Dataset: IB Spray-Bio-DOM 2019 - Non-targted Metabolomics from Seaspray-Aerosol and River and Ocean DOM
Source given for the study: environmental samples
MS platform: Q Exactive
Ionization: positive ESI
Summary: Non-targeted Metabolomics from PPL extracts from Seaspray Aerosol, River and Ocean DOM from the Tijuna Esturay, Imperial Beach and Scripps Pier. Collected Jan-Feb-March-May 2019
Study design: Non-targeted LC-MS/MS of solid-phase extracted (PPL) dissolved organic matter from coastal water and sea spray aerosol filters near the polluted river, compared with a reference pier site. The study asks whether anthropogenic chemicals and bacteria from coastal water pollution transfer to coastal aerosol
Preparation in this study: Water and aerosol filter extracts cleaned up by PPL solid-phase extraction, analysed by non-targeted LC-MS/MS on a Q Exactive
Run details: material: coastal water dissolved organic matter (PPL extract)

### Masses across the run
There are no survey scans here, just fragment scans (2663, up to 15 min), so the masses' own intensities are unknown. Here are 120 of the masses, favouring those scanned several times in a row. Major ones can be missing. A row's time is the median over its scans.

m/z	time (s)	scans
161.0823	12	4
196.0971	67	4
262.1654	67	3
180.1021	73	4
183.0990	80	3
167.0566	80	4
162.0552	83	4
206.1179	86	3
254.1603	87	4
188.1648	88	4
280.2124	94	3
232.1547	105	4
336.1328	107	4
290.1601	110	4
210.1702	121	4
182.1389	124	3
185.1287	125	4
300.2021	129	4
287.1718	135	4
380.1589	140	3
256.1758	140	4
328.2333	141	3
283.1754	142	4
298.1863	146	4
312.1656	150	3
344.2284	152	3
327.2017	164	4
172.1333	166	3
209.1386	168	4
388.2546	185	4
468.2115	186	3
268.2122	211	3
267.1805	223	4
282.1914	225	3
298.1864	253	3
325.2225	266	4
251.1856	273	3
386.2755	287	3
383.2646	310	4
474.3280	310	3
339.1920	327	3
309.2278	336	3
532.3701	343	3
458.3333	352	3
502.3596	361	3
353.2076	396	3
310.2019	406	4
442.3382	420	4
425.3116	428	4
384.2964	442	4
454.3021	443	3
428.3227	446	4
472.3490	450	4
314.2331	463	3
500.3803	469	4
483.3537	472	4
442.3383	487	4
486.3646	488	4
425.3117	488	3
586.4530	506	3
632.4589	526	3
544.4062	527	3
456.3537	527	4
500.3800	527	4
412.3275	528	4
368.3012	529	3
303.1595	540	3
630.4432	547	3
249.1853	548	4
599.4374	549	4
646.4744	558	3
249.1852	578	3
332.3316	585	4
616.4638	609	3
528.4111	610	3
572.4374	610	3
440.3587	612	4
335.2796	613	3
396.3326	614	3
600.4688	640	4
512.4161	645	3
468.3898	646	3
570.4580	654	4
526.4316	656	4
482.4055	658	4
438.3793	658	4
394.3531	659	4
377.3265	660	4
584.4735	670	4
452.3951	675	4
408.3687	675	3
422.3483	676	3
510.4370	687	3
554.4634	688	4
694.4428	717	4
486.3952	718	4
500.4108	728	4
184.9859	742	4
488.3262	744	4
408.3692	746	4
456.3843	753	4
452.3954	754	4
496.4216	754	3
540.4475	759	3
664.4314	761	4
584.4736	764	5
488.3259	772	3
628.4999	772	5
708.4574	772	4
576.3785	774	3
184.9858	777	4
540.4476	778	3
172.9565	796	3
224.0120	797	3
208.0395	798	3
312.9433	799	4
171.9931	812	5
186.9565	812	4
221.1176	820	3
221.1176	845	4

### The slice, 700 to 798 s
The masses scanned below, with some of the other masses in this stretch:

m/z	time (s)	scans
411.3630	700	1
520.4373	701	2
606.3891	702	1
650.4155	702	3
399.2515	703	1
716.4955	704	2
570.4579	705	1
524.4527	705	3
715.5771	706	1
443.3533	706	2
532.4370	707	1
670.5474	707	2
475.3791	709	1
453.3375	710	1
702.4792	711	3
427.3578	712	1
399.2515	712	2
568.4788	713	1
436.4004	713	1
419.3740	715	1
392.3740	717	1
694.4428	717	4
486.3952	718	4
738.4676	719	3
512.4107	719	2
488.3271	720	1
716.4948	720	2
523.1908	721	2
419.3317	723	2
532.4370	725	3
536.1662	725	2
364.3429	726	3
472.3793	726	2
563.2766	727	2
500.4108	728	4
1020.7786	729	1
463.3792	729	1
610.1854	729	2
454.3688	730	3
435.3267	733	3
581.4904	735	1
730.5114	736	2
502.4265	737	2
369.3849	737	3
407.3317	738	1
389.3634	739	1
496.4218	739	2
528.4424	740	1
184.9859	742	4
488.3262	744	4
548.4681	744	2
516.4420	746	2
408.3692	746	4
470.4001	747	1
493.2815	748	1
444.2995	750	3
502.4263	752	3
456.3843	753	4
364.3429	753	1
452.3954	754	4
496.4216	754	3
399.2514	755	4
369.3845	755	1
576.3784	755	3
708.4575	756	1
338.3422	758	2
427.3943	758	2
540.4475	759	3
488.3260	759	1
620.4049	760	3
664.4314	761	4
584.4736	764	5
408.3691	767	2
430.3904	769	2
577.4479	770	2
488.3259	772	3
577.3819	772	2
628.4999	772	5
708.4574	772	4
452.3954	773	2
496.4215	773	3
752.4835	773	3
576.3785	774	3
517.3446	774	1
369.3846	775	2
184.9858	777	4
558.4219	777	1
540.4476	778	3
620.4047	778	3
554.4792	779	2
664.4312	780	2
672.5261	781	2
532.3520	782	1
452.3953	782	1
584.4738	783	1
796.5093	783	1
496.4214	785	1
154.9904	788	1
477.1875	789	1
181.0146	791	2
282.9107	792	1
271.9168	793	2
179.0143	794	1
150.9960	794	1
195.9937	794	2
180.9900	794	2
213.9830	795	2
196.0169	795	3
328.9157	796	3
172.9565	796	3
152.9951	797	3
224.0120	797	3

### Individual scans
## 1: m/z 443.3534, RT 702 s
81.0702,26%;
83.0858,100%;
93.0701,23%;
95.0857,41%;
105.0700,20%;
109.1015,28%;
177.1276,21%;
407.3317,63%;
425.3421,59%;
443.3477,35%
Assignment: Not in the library, but it fragments like Ergosterol peroxide (CC(C)C(C)C=CC(C)C1CCC2C1(C)CCC1C23C=CC2(CC(O)CCC12C)OO3) offset by +14.0157 = +CH2. (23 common, 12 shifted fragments) Likely C29H46O3, observed as [M+H]+. The scaffold is a hypothesis.
Peak formulas, by exact mass: 443.3477 C29H47O3+ precursor | 425.3421 C29H45O2+ (H2O lost) | 407.3317 C29H43O+ (2 H2O lost) | 109.1015 C8H13+ | 105.0700 C8H9+ | 95.0857 C7H11+ | 93.0701 C7H9+ | 83.0858 C6H11+ | 81.0702 C6H9+

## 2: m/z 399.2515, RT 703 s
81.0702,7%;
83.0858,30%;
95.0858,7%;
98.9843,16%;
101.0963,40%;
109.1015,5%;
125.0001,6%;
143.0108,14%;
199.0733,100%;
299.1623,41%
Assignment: C18H39O7P, [M+H]+: Tri(butoxyethyl)phosphate or an isomer (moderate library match). CCCCOCCOP(=O)(OCCOCCCC)OCCOCCCC. (Organic phosphoric acids and derivatives).
Peak formulas, by exact mass: 299.1623 C12H28O6P+ | 199.0733 C6H16O5P+ | 143.0108 C2H8O5P+ | 125.0001 C2H6O4P+ | 101.0963 C6H13O+ | 98.9843 H4O4P+ | 83.0858 C6H11+

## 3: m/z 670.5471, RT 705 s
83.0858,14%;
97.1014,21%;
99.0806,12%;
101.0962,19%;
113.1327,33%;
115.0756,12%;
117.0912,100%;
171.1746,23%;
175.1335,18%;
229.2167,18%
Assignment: Likely formula C35H72O10 ([M+NH4]+, ion C35H76NO10+). Estimated probability 0.91. Class: Organooxygen compounds.
Peak formulas, by exact mass: 229.2167 C14H29O2+ | 175.1335 C9H19O3+ | 171.1746 C11H23O+ | 117.0912 C6H13O2+ | 115.0756 C6H11O2+ | 113.1327 C8H17+ | 101.0962 C6H13O+ | 99.0806 C6H11O+ | 97.1014 C7H13+ | 83.0858 C6H11+
Candidates for C35H72O10 [M+NH4]+, with the chance of each: CCCCCCCCOCC(C)OCC(C)OCC(C)OCC(C)OCC(C)OCC(C)OCC(C)OCC(C)OCC(C)O (in silico): 0.14 | something else: 0.86

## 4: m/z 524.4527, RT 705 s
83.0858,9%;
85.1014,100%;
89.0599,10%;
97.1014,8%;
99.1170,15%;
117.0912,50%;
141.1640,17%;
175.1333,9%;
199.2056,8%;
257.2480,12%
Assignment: Likely formula C28H58O7 ([M+NH4]+, ion C28H62NO7+). Estimated probability 0.95. Class: Organooxygen compounds.
Peak formulas, by exact mass: 257.2480 C16H33O2+ | 199.2056 C13H27O+ | 175.1333 C9H19O3+ | 141.1640 C10H21+ | 117.0912 C6H13O2+ | 99.1170 C7H15+ | 97.1014 C7H13+ | 85.1014 C6H13+ | 83.0858 C6H11+
Candidates for C28H58O7 [M+NH4]+, with the chance of each: CCCCCCCCCCOCC(C)OCC(C)OCC(C)OCC(C)OCC(C)OCC(C)O (in silico): 0.22 | something else: 0.78

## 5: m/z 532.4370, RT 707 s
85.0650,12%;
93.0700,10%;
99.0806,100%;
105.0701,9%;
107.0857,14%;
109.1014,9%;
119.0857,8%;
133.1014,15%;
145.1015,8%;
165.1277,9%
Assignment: Best ion formula, uncertain: C33H58NO4+. Estimated probability 0.79.
Peak formulas, by exact mass: 165.1277 C11H17O+ | 145.1015 C11H13+ | 119.0857 C9H11+ | 109.1014 C8H13+ | 107.0857 C8H11+ | 105.0701 C8H9+ | 99.0806 C6H11O+ | 93.0700 C7H9+ | 85.0650 C5H9O+

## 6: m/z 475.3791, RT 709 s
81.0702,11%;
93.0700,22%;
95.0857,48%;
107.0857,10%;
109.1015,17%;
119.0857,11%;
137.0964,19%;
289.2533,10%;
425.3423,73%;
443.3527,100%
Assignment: The ion is C30H51O4+. Estimated probability 0.99.
Peak formulas, by exact mass: 443.3527 C29H47O3+ (CH4O lost) | 425.3423 C29H45O2+ | 289.2533 C20H33O+ | 137.0964 C9H13O+ | 119.0857 C9H11+ | 109.1015 C8H13+ | 107.0857 C8H11+ | 95.0857 C7H11+ | 93.0700 C7H9+ | 81.0702 C6H9+

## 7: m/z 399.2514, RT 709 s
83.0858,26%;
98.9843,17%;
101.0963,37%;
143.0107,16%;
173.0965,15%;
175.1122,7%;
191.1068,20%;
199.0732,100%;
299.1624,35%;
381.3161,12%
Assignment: [M+H]+ of C18H39O7P. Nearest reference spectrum Tri(butoxyethyl)phosphate, CCCCOCCOP(=O)(OCCOCCCC)OCCOCCCC; the fit is partial, so an isomer is as likely. Belongs to Organic acids and derivatives / Organic phosphoric acids and derivatives.
Peak formulas, by exact mass: 299.1624 C12H28O6P+ | 199.0732 C6H16O5P+ | 143.0107 C2H8O5P+ | 101.0963 C6H13O+ | 98.9843 H4O4P+ | 83.0858 C6H11+

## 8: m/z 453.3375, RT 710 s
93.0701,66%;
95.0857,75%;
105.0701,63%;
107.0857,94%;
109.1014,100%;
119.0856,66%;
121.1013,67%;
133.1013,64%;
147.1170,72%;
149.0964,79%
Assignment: The ion is C30H45O3+. Estimated probability 0.99. Class: Prenol lipids.
Peak formulas, by exact mass: 149.0964 C10H13O+ | 147.1170 C11H15+ | 121.1013 C9H13+ | 119.0856 C9H11+ | 109.1014 C8H13+ | 107.0857 C8H11+ | 105.0701 C8H9+ | 95.0857 C7H11+ | 93.0701 C7H9+

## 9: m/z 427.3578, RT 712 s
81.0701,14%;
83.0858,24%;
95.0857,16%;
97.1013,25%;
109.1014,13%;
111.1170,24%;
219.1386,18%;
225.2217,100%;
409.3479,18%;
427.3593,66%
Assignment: The ion is C29H47O2+. Estimated probability 0.98.
Peak formulas, by exact mass: 427.3593 C29H47O2+ precursor | 409.3479 C29H45O+ (H2O lost) | 225.2217 C15H29O+ | 219.1386 C14H19O2+ | 111.1170 C8H15+ | 109.1014 C8H13+ | 97.1013 C7H13+ | 95.0857 C7H11+ | 83.0858 C6H11+ | 81.0701 C6H9+

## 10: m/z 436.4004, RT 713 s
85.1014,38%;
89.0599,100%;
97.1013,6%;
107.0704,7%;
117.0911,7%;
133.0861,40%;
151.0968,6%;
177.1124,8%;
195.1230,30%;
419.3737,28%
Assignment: Likely 2-[2-[2-(2-hexadecoxyethoxy)ethoxy]ethoxy]ethanol, CCCCCCCCCCCCCCCCOCCOCCOCCOCCO or a close isomer (C24H50O5, [M+NH4]+). Estimated probability 0.71. Class: Organooxygen compounds.
Peak formulas, by exact mass: 419.3737 C24H51O5+ (NH3 lost) | 195.1230 C8H19O5+ | 151.0968 C6H15O4+ | 117.0911 C6H13O2+ | 107.0704 C4H11O3+ | 97.1013 C7H13+ | 85.1014 C6H13+

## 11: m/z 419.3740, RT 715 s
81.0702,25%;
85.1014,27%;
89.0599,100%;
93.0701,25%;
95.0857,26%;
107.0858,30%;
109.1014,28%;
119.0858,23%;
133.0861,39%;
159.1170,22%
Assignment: Elutes with scan 10, and together they fit one molecule, C24H50O5, as [M+NH4]+ there and [M+H]+ here. That would make the ion C24H51O5+.
Peak formulas, by exact mass: 159.1170 C12H15+ | 119.0858 C9H11+ | 109.1014 C8H13+ | 107.0858 C8H11+ | 95.0857 C7H11+ | 93.0701 C7H9+ | 85.1014 C6H13+ | 81.0702 C6H9+

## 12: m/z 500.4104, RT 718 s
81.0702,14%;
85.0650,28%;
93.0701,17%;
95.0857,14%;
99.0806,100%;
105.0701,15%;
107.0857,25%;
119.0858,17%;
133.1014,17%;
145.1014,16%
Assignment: Likely formula C32H50O3 ([M+NH4]+, ion C32H54NO3+). Estimated probability 0.85.
Peak formulas, by exact mass: 145.1014 C11H13+ | 119.0858 C9H11+ | 107.0857 C8H11+ | 105.0701 C8H9+ | 99.0806 C6H11O+ | 95.0857 C7H11+ | 93.0701 C7H9+ | 85.0650 C5H9O+ | 81.0702 C6H9+

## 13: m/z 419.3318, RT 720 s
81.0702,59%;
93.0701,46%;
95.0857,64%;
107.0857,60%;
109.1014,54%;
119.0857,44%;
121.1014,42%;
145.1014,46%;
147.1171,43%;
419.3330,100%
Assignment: Best ion formula, uncertain: C30H43O+. Estimated probability 0.69.
Peak formulas, by exact mass: 419.3330 C30H43O+ precursor | 147.1171 C11H15+ | 145.1014 C11H13+ | 121.1014 C9H13+ | 119.0857 C9H11+ | 109.1014 C8H13+ | 107.0857 C8H11+ | 95.0857 C7H11+ | 93.0701 C7H9+ | 81.0702 C6H9+

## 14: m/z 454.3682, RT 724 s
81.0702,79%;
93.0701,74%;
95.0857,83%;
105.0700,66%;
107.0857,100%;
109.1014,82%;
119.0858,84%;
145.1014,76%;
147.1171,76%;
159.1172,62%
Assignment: The ion is C30H48NO2+. Estimated probability 0.97.
Peak formulas, by exact mass: 159.1172 C12H15+ | 147.1171 C11H15+ | 145.1014 C11H13+ | 119.0858 C9H11+ | 109.1014 C8H13+ | 107.0857 C8H11+ | 105.0700 C8H9+ | 95.0857 C7H11+ | 93.0701 C7H9+ | 81.0702 C6H9+

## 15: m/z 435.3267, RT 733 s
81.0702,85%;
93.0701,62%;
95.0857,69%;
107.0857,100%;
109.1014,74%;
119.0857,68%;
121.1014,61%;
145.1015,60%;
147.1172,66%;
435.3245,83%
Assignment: The ion is C30H43O2+. Estimated probability 0.98. Class: Prenol lipids.
Peak formulas, by exact mass: 435.3245 C30H43O2+ precursor | 147.1172 C11H15+ | 145.1015 C11H13+ | 121.1014 C9H13+ | 119.0857 C9H11+ | 109.1014 C8H13+ | 107.0857 C8H11+ | 95.0857 C7H11+ | 93.0701 C7H9+ | 81.0702 C6H9+

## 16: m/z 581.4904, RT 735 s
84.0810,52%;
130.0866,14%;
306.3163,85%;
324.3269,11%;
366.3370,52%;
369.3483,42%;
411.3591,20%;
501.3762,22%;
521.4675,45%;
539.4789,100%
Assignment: Best ion formula, uncertain: C34H65N2O5+. Estimated probability 0.68.
Peak formulas, by exact mass: 539.4789 C32H63N2O4+ (C2H2O lost) | 521.4675 C32H61N2O3+ (C2H4O2 lost) | 411.3591 C24H47N2O3+ | 369.3483 C22H45N2O2+ | 366.3370 C23H44NO2+ | 324.3269 C21H42NO+ | 306.3163 C21H40N+ | 130.0866 C6H12NO2+ | 84.0810 C5H10N+

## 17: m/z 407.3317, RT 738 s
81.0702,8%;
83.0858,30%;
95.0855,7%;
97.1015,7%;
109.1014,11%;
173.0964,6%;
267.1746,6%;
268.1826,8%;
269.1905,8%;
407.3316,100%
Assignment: The ion is C29H43O+. Estimated probability 0.99. Class: Steroids and steroid derivatives.
Peak formulas, by exact mass: 407.3316 C29H43O+ precursor | 269.1905 C19H25O+ | 268.1826 C19H24O+• | 267.1746 C19H23O+ | 173.0964 C12H13O+ | 109.1014 C8H13+ | 97.1015 C7H13+ | 95.0855 C7H11+ | 83.0858 C6H11+ | 81.0702 C6H9+

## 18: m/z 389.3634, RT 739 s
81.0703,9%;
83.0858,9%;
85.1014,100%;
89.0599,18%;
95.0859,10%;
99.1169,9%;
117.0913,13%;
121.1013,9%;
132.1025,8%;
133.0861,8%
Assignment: Likely formula C23H48O4 ([M+H]+, ion C23H49O4+). Estimated probability 0.92.
Peak formulas, by exact mass: 121.1013 C9H13+ | 117.0913 C6H13O2+ | 99.1169 C7H15+ | 95.0859 C7H11+ | 85.1014 C6H13+ | 83.0858 C6H11+ | 81.0703 C6H9+
Candidates for C23H48O4 [M+H]+, with the chance of each: 2-[2-(2-heptadecoxyethoxy)ethoxy]ethanol, CCCCCCCCCCCCCCCCCOCCOCCOCCO: 0.26 | something else: 0.74

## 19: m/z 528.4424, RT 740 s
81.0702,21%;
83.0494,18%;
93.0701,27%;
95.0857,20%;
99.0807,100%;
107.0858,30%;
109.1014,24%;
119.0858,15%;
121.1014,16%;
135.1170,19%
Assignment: The ion is best explained as C34H58NO3+.
Peak formulas, by exact mass: 135.1170 C10H15+ | 121.1014 C9H13+ | 119.0858 C9H11+ | 109.1014 C8H13+ | 107.0858 C8H11+ | 99.0807 C6H11O+ | 95.0857 C7H11+ | 93.0701 C7H9+ | 83.0494 C5H7O+ | 81.0702 C6H9+

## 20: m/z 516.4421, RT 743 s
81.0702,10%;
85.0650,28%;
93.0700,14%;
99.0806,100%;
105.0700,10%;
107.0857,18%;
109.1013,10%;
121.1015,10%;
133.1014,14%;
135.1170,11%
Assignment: Candidate ion formulas, none certain: C33H58NO3+ 0.87. If right, neutral C33H57NO3, [M+H]+. If C33H58NO3+: peaks explained: 135.1170 C10H15+, 121.1015 C9H13+, 109.1013 C8H13+, 107.0857 C8H11+, 105.0700 C8H9+, 99.0806 C6H11O+, 93.0700 C7H9+, 85.0650 C5H9O+, 81.0702 C6H9+. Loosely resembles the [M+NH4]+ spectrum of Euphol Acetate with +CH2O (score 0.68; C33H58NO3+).

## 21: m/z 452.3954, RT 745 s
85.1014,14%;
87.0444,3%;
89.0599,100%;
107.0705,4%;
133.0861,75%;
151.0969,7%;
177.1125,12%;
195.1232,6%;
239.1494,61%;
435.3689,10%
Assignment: Likely formula C24H50O6 ([M+NH4]+, ion C24H54NO6+). Estimated probability 0.95. Class: Organooxygen compounds.
Peak formulas, by exact mass: 435.3689 C24H51O6+ (NH3 lost) | 239.1494 C10H23O6+ | 195.1232 C8H19O5+ | 151.0969 C6H15O4+ | 107.0705 C4H11O3+ | 85.1014 C6H13+
Candidates for C24H50O6 [M+NH4]+, with the chance of each: CCCCCCCCCCCCCCOCCOCCOCCOCCOCCO: 0.54 | something else: 0.46

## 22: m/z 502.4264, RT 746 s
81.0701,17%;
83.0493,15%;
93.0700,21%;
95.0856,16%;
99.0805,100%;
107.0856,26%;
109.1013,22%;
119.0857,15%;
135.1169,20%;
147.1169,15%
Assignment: Likely formula C32H52O3 ([M+NH4]+, ion C32H56NO3+). Estimated probability 0.97.
Peak formulas, by exact mass: 147.1169 C11H15+ | 135.1169 C10H15+ | 119.0857 C9H11+ | 109.1013 C8H13+ | 107.0856 C8H11+ | 99.0805 C6H11O+ | 95.0856 C7H11+ | 93.0700 C7H9+ | 83.0493 C5H7O+ | 81.0701 C6H9+

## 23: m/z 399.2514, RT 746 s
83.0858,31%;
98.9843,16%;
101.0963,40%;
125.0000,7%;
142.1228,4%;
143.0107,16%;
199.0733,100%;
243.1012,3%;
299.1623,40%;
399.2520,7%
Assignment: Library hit: Tri(butoxyethyl)phosphate; C18H39O7P; [M+H]+; CCCCOCCOP(=O)(OCCOCCCC)OCCOCCCC.
Peak formulas, by exact mass: 399.2520 C18H40O7P+ precursor | 299.1623 C12H28O6P+ (*OP(=O)(OCCOCCCC)OCCOCCCC) | 199.0733 C6H16O5P+ | 143.0107 C2H8O5P+ | 125.0000 C2H6O4P+ | 101.0963 C6H13O+ (*CCOCCCC) | 98.9843 H4O4P+ | 83.0858 C6H11+

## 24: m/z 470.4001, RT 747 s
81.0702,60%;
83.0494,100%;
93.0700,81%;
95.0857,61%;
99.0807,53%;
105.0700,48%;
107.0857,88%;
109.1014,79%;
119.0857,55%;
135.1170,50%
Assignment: Best ion formula, uncertain: C31H52NO2+. Estimated probability 0.77.
Peak formulas, by exact mass: 135.1170 C10H15+ | 119.0857 C9H11+ | 109.1014 C8H13+ | 107.0857 C8H11+ | 105.0700 C8H9+ | 99.0807 C6H11O+ | 95.0857 C7H11+ | 93.0700 C7H9+ | 83.0494 C5H7O+ | 81.0702 C6H9+

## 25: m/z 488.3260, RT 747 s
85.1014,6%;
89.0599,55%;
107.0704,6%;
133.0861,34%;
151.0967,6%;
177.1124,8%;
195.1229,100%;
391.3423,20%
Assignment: Likely CCCCCCCCCCCCCCOCCOCCOCCOCCOS(=O)(=O)O or a close isomer (C22H46O8S, [M+NH4]+). Estimated probability 0.73. Class: Organic sulfuric acids and derivatives.
Peak formulas, by exact mass: 391.3423 C22H47O5+ (H3NO3S lost) | 195.1229 C8H19O5+ | 177.1124 C8H17O4+ | 151.0967 C6H15O4+ | 107.0704 C4H11O3+ | 89.0599 C4H9O2+ | 85.1014 C6H13+

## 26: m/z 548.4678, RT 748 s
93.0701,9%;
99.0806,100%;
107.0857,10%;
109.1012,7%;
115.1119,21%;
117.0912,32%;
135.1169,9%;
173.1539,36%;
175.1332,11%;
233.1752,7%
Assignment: Best ion formula, uncertain: C34H62NO4+. Estimated probability 0.65.
Peak formulas, by exact mass: 233.1752 C12H25O4+ | 175.1332 C9H19O3+ | 173.1539 C10H21O2+ | 135.1169 C10H15+ | 117.0912 C6H13O2+ | 115.1119 C7H15O+ | 109.1012 C8H13+ | 107.0857 C8H11+ | 99.0806 C6H11O+ | 93.0701 C7H9+

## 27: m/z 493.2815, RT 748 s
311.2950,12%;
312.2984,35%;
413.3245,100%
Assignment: Appears at about the same time as scan 25, and together they fit one molecule, C22H46O8S, as [M+NH4]+ there and [M+Na]+ here. The ion is then C22H46NaO8S+.
Peak formulas, by exact mass: 413.3245 C22H46NaO5+ (SO3 lost) | 311.2950 C20H39O2+

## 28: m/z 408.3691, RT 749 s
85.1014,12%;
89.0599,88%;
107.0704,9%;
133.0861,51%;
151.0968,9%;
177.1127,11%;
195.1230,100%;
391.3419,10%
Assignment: Likely formula C22H46O5 ([M+NH4]+, ion C22H50NO5+). Estimated probability 0.93. Class: Organooxygen compounds.
Peak formulas, by exact mass: 391.3419 C22H47O5+ (NH3 lost) | 195.1230 C8H19O5+ | 151.0968 C6H15O4+ | 107.0704 C4H11O3+ | 85.1014 C6H13+
Candidates for C22H46O5 [M+NH4]+, with the chance of each: 2-[2-[2-(2-tetradecoxyethoxy)ethoxy]ethoxy]ethanol, CCCCCCCCCCCCCCOCCOCCOCCOCCO: 0.61 | something else: 0.39

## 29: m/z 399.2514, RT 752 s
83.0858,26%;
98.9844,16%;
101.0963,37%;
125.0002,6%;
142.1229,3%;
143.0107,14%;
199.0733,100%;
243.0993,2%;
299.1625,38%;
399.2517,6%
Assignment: [M+H]+ of Tri(butoxyethyl)phosphate (C18H39O7P); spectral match. CCCCOCCOP(=O)(OCCOCCCC)OCCOCCCC. Belongs to Organic acids and derivatives > Organic phosphoric acids and derivatives.
Peak formulas, by exact mass: 399.2517 C18H40O7P+ precursor | 299.1625 C12H28O6P+ (*OP(=O)(OCCOCCCC)OCCOCCCC) | 243.0993 C8H20O6P+ | 199.0733 C6H16O5P+ | 143.0107 C2H8O5P+ | 125.0002 C2H6O4P+ | 101.0963 C6H13O+ (*CCOCCCC) | 98.9844 H4O4P+ | 83.0858 C6H11+

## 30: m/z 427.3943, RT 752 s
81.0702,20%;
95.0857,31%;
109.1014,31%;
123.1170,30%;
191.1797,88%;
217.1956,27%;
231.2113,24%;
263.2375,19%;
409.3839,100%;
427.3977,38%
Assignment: Likely formula C30H50O ([M+H]+, ion C30H51O+). Estimated probability 0.97.
Peak formulas, by exact mass: 427.3977 C30H51O+ precursor | 409.3839 C30H49+ (H2O lost) | 263.2375 C18H31O+ | 231.2113 C17H27+ | 217.1956 C16H25+ | 191.1797 C14H23+ | 123.1170 C9H15+ | 109.1014 C8H13+ | 95.0857 C7H11+ | 81.0702 C6H9+

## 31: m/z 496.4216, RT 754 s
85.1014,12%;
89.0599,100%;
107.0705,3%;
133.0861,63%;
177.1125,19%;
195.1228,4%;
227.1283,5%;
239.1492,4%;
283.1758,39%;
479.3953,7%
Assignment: Likely formula C26H54O7 ([M+NH4]+, ion C26H58NO7+). Estimated probability 0.91. Class: Organooxygen compounds.
Peak formulas, by exact mass: 479.3953 C26H55O7+ (NH3 lost) | 283.1758 C12H27O7+ | 239.1492 C10H23O6+ | 227.1283 C12H19O4+ | 195.1228 C8H19O5+ | 85.1014 C6H13+

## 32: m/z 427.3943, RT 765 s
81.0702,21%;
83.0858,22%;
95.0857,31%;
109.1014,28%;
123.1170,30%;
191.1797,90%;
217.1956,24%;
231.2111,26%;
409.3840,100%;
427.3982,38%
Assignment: Likely formula C30H50O ([M+H]+, ion C30H51O+). Estimated probability 0.97.
Peak formulas, by exact mass: 427.3982 C30H51O+ precursor | 409.3840 C30H49+ (H2O lost) | 231.2111 C17H27+ | 217.1956 C16H25+ | 191.1797 C14H23+ | 123.1170 C9H15+ | 109.1014 C8H13+ | 95.0857 C7H11+ | 83.0858 C6H11+ | 81.0702 C6H9+

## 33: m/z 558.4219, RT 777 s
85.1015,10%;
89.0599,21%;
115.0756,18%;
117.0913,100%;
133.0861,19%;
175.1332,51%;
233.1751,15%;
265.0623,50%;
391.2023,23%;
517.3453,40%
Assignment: Best ion formula, uncertain: C27H60NO10+. Estimated probability 0.57.
Peak formulas, by exact mass: 233.1751 C12H25O4+ | 175.1332 C9H19O3+ | 117.0913 C6H13O2+ | 115.0756 C6H11O2+ | 89.0599 C4H9O2+ | 85.1015 C6H13+

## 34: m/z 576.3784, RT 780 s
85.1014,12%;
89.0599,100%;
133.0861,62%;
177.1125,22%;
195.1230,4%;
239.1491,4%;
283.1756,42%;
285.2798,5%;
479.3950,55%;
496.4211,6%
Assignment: [M+NH4]+ of C26H54O10S; a weak lead is CCCCCCCCCCCCCCOCCOCCOCCOCCOCCOCCOS(=O)(=O)O or something close to it. Estimated probability 0.54. Class: Organic sulfuric acids and derivatives.
Peak formulas, by exact mass: 479.3950 C26H55O7+ (H3NO3S lost) | 285.2798 C18H37O2+ | 283.1756 C12H27O7+ | 177.1125 C8H17O4+ | 89.0599 C4H9O2+ | 85.1014 C6H13+

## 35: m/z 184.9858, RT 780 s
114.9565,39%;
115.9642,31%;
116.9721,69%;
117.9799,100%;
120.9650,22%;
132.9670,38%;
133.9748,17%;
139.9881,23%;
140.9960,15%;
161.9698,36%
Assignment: Reads as inorganic or metal-containing ion. Estimated probability 0.80.

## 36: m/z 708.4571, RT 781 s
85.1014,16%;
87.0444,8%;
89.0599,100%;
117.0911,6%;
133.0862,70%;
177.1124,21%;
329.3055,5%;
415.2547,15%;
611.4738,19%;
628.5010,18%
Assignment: Likely formula C32H66O13S ([M+NH4]+, ion C32H70NO13S+). Estimated probability 0.85.
Peak formulas, by exact mass: 611.4738 C32H67O10+ (H3NO3S lost) | 415.2547 C18H39O10+ | 329.3055 C20H41O3+ | 177.1124 C8H17O4+ | 117.0911 C6H13O2+ | 89.0599 C4H9O2+ | 87.0444 C4H7O2+ | 85.1014 C6H13+
Candidates for C32H66O13S [M+NH4]+, with the chance of each: CCCCCCCCCCCCCCOCCOCCOCCOCCOCCOCCOCCOCCOCCOS(=O)(=O)O: 0.50 | something else: 0.50

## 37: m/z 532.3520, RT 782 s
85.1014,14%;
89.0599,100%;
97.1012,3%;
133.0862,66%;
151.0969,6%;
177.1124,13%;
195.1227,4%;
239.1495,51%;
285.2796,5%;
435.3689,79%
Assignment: [M+NH4]+ of C24H50O9S; a weak lead is CCCCCCCCCCCCCCOCCOCCOCCOCCOCCOS(=O)(=O)O or something close to it. Estimated probability 0.58. Class: Organic sulfuric acids and derivatives.
Peak formulas, by exact mass: 435.3689 C24H51O6+ (H3NO3S lost) | 285.2796 C18H37O2+ | 239.1495 C10H23O6+ | 195.1227 C8H19O5+ | 177.1124 C8H17O4+ | 151.0969 C6H15O4+ | 89.0599 C4H9O2+ | 85.1014 C6H13+

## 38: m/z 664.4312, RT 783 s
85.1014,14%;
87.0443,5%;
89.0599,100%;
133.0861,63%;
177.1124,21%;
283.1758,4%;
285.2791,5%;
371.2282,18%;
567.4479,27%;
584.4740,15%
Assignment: [M+NH4]+ of C30H62O12S; a weak lead is CCCCCCCCCCCCCCOCCOCCOCCOCCOCCOCCOCCOCCOS(=O)(=O)O or something close to it. Estimated probability 0.69. Class: Organic sulfuric acids and derivatives.
Peak formulas, by exact mass: 567.4479 C30H63O9+ (H3NO3S lost) | 371.2282 C16H35O9+ | 285.2791 C18H37O2+ | 283.1758 C12H27O7+ | 177.1124 C8H17O4+ | 89.0599 C4H9O2+ | 87.0443 C4H7O2+ | 85.1014 C6H13+

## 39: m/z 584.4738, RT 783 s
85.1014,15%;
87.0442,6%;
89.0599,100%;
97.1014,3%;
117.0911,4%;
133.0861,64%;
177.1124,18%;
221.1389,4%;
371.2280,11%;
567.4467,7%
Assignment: [M+NH4]+ of C30H62O9; a weak lead is CCCCCCCCCCCCCCOCCOCCOCCOCCOCCOCCOCCOCCO or something close to it. Estimated probability 0.53.
Peak formulas, by exact mass: 567.4467 C30H63O9+ (NH3 lost) | 371.2280 C16H35O9+ | 177.1124 C8H17O4+ | 117.0911 C6H13O2+ | 89.0599 C4H9O2+ | 87.0442 C4H7O2+ | 85.1014 C6H13+
Candidates for C30H62O9 [M+NH4]+, with the chance of each: CCCCCCCCCCCCCCOCCOCCOCCOCCOCCOCCOCCOCCO: 0.38 | something else: 0.62

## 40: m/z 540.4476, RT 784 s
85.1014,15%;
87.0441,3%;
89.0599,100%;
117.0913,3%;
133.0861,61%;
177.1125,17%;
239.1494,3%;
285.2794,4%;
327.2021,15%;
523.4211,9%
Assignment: [M+NH4]+ of C28H58O8; a weak lead is CCCCCCCCCCCCCCOCCOCCOCCOCCOCCOCCOCCO or something close to it. Estimated probability 0.52. Class: Organooxygen compounds.
Peak formulas, by exact mass: 523.4211 C28H59O8+ (NH3 lost) | 327.2021 C14H31O8+ | 85.1014 C6H13+
Candidates for C28H58O8 [M+NH4]+, with the chance of each: CCCCCCCCCCCCCCOCCOCCOCCOCCOCCOCCOCCO: 0.33 | something else: 0.67

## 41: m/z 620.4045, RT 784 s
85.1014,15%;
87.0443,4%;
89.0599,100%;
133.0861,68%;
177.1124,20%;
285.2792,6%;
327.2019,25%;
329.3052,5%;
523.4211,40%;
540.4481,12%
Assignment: Likely CCCCCCCCCCCCCCOCCOCCOCCOCCOCCOCCOCCOS(=O)(=O)O or a close isomer (C28H58O11S, [M+NH4]+). Estimated probability 0.72. Class: Organic sulfuric acids and derivatives.
Peak formulas, by exact mass: 523.4211 C28H59O8+ (H3NO3S lost) | 329.3052 C20H41O3+ | 327.2019 C14H31O8+ | 285.2792 C18H37O2+ | 177.1124 C8H17O4+ | 89.0599 C4H9O2+ | 87.0443 C4H7O2+ | 85.1014 C6H13+

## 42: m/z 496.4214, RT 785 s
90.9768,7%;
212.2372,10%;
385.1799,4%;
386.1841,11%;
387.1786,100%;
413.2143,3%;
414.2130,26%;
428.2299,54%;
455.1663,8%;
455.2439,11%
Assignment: The ion is C26H58NO7+. This scan alone may not settle the call. Some main peaks are unassigned, so the spectrum may be mixed.

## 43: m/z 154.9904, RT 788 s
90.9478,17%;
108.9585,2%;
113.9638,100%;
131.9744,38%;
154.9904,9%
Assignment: Reads as inorganic or metal-containing ion. Estimated probability 0.80.

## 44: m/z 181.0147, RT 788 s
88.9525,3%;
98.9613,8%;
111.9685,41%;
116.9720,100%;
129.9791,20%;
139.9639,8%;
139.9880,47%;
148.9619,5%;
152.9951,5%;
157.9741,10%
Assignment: Reads as inorganic or metal-containing ion. Estimated probability 0.80.

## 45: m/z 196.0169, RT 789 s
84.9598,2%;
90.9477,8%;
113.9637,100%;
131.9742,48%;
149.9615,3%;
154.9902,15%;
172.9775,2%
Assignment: Reads as inorganic or metal-containing ion. Estimated probability 0.80.

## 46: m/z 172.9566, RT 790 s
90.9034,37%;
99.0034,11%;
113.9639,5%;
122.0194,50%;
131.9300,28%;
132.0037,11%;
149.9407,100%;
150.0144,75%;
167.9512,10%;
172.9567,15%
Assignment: Likely iron adduct ion: FeC4H6N2Cl+. This scan alone may not settle the call. Estimated probability 0.95.

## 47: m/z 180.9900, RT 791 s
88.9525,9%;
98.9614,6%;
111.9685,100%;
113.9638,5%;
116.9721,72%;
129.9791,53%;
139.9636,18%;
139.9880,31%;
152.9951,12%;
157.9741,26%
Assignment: Reads as inorganic or metal-containing ion. Estimated probability 0.80.

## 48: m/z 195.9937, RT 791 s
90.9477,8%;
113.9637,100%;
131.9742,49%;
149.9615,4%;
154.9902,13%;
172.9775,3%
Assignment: Reads as inorganic or metal-containing ion. Estimated probability 0.80.

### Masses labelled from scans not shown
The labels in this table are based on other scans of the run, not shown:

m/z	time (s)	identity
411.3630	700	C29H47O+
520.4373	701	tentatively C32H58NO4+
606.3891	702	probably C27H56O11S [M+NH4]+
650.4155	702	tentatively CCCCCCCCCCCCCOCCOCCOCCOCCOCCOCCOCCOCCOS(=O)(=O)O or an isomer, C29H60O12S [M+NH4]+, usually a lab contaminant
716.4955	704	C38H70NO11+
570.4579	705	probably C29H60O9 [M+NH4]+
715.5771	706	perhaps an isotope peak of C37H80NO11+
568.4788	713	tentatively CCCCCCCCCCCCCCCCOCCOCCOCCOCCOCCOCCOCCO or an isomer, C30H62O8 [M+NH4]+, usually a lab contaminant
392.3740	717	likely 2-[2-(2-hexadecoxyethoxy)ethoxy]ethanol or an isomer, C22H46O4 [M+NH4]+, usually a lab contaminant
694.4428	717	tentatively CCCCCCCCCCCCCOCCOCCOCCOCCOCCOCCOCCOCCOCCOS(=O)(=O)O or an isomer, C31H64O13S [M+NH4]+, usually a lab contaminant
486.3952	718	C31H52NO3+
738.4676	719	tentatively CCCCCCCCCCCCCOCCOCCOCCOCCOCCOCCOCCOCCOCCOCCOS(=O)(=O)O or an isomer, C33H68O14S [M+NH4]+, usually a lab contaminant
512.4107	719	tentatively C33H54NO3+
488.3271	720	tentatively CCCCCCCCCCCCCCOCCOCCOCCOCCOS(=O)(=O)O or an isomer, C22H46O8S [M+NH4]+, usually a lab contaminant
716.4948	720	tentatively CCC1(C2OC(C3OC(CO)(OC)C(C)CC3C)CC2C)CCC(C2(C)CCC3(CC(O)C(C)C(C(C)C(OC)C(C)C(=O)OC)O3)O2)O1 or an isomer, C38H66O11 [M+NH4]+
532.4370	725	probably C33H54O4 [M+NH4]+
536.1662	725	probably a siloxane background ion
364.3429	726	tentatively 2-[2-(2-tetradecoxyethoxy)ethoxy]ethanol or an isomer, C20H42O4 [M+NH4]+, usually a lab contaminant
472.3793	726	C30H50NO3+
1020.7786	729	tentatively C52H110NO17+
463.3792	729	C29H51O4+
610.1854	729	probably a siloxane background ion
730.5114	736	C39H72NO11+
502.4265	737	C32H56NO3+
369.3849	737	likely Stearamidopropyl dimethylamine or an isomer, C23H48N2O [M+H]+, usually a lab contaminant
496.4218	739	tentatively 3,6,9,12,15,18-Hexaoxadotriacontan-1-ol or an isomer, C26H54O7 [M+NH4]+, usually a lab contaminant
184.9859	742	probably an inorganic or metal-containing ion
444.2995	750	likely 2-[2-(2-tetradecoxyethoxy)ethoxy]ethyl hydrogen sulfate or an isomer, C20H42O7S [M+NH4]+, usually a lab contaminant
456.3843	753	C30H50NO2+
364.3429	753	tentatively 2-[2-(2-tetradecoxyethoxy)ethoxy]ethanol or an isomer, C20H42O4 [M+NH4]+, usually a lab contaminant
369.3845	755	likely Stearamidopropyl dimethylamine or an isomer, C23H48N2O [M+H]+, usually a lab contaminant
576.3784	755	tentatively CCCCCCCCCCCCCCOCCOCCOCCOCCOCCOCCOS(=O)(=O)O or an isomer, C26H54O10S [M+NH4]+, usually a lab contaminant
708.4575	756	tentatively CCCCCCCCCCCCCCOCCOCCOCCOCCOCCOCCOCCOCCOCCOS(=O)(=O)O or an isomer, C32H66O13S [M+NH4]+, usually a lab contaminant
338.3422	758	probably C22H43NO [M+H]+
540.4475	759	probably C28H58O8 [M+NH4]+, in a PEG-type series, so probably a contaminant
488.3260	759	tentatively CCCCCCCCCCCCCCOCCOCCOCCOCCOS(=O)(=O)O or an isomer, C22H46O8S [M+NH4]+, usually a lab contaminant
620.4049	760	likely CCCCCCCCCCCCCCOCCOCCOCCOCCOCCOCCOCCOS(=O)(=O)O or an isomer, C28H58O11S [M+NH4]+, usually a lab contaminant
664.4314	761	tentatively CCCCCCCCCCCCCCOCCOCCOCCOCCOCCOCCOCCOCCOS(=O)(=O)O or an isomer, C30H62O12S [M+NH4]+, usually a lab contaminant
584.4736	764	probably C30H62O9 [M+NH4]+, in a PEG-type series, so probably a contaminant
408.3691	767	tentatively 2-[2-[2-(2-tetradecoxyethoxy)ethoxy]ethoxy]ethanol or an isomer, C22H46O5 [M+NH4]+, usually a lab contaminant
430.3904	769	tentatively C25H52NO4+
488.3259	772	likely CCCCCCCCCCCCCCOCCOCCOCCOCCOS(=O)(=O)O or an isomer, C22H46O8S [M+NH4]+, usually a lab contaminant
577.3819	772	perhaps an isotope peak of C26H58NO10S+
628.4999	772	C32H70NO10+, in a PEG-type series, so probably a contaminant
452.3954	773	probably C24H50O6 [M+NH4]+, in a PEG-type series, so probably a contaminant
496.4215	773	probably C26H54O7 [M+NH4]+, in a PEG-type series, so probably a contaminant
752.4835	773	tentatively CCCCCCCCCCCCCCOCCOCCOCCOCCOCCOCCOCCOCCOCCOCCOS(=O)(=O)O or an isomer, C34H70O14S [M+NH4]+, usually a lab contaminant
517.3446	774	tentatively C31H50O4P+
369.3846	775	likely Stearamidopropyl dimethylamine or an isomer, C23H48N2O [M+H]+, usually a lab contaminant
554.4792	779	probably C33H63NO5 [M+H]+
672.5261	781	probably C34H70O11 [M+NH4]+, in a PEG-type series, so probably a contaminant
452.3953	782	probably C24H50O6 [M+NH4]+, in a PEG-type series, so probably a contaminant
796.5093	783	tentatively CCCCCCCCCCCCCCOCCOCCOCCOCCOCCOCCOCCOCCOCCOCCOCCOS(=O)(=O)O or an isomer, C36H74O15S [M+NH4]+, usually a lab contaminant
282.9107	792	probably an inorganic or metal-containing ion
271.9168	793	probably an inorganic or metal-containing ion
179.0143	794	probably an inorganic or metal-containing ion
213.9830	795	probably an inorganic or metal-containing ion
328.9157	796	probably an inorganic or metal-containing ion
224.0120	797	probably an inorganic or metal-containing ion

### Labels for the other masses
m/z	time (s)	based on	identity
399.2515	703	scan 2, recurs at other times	tentatively Tri(butoxyethyl)phosphate or an isomer, C18H39O7P [M+H]+, usually a lab contaminant (perhaps background, or a peak's tail)
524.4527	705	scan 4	probably C28H58O7 [M+NH4]+, in a PEG-type series, so probably a contaminant
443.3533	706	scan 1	probably C29H46O3 [M+H]+
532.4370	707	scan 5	tentatively C33H58NO4+
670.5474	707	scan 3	probably C35H72O10 [M+NH4]+
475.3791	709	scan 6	C30H51O4+
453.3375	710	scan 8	C30H45O3+
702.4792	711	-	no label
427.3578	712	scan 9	C29H47O2+
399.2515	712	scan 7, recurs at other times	tentatively Tri(butoxyethyl)phosphate or an isomer, C18H39O7P [M+H]+, usually a lab contaminant (perhaps background, or a peak's tail)
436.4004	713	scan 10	likely 2-[2-[2-(2-hexadecoxyethoxy)ethoxy]ethoxy]ethanol or an isomer, C24H50O5 [M+NH4]+, usually a lab contaminant
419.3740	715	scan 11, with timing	probably [M+H]+ of the molecule that gives 436.4004 (C24H50O5), usually a lab contaminant
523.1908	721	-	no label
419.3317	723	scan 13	tentatively C30H43O+
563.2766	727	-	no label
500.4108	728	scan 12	probably C32H50O3 [M+NH4]+
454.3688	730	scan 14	C30H48NO2+
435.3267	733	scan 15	C30H43O2+
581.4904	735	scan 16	tentatively C34H65N2O5+
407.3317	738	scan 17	C29H43O+
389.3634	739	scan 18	probably C23H48O4 [M+H]+
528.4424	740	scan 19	C34H58NO3+
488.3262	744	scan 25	likely CCCCCCCCCCCCCCOCCOCCOCCOCCOS(=O)(=O)O or an isomer, C22H46O8S [M+NH4]+, usually a lab contaminant
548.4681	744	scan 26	tentatively C34H62NO4+
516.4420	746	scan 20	no label
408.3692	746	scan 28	probably C22H46O5 [M+NH4]+, in a PEG-type series, so probably a contaminant
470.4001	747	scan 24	tentatively C31H52NO2+
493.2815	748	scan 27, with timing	probably [M+Na]+ of the molecule that gives 488.3262 (likely CCCCCCCCCCCCCCOCCOCCOCCOCCOS(=O)(=O)O or an isomer), usually a lab contaminant
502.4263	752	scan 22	probably C32H52O3 [M+NH4]+
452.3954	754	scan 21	probably C24H50O6 [M+NH4]+, in a PEG-type series, so probably a contaminant
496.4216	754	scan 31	probably C26H54O7 [M+NH4]+, in a PEG-type series, so probably a contaminant
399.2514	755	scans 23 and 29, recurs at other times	putatively Tri(butoxyethyl)phosphate, C18H39O7P [M+H]+, usually a lab contaminant (perhaps background, or a peak's tail)
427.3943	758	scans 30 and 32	probably C30H50O [M+H]+
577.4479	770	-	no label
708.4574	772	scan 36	probably C32H66O13S [M+NH4]+, in a PEG-type series, so probably a contaminant
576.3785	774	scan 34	tentatively CCCCCCCCCCCCCCOCCOCCOCCOCCOCCOCCOS(=O)(=O)O or an isomer, C26H54O10S [M+NH4]+, usually a lab contaminant
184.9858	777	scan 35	probably an inorganic or metal-containing ion
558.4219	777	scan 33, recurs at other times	tentatively C27H60NO10+ (perhaps background, or a peak's tail)
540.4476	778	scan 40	tentatively CCCCCCCCCCCCCCOCCOCCOCCOCCOCCOCCOCCO or an isomer, C28H58O8 [M+NH4]+, usually a lab contaminant
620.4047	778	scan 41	likely CCCCCCCCCCCCCCOCCOCCOCCOCCOCCOCCOCCOS(=O)(=O)O or an isomer, C28H58O11S [M+NH4]+, usually a lab contaminant
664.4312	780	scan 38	tentatively CCCCCCCCCCCCCCOCCOCCOCCOCCOCCOCCOCCOCCOS(=O)(=O)O or an isomer, C30H62O12S [M+NH4]+, usually a lab contaminant
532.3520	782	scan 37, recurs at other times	tentatively CCCCCCCCCCCCCCOCCOCCOCCOCCOCCOS(=O)(=O)O or an isomer, C24H50O9S [M+NH4]+, usually a lab contaminant (perhaps background, or a peak's tail)
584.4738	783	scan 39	tentatively CCCCCCCCCCCCCCOCCOCCOCCOCCOCCOCCOCCOCCO or an isomer, C30H62O9 [M+NH4]+, usually a lab contaminant
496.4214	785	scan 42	probably C26H58NO7+ (the spectrum may be mixed), in a PEG-type series, so probably a contaminant
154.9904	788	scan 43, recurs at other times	probably an inorganic or metal-containing ion (perhaps background, or a peak's tail)
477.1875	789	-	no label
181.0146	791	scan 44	probably an inorganic or metal-containing ion
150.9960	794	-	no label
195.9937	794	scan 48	probably an inorganic or metal-containing ion
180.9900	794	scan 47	probably an inorganic or metal-containing ion
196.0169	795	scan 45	probably an inorganic or metal-containing ion
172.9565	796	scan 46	probably an iron adduct ion
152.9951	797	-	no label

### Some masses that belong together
- At 713 s, 2 masses probably come from one molecule, likely 2-[2-[2-(2-hexadecoxyethoxy)ethoxy]ethoxy]ethanol or an isomer (C24H50O5), usually a lab contaminant: 436.4004 [M+NH4]+ and 419.3740 [M+H]+.
- At 744 s, 2 masses probably come from one molecule, likely CCCCCCCCCCCCCCOCCOCCOCCOCCOS(=O)(=O)O or an isomer (C22H46O8S), usually a lab contaminant: 488.3262 [M+NH4]+ and 493.2815 [M+Na]+.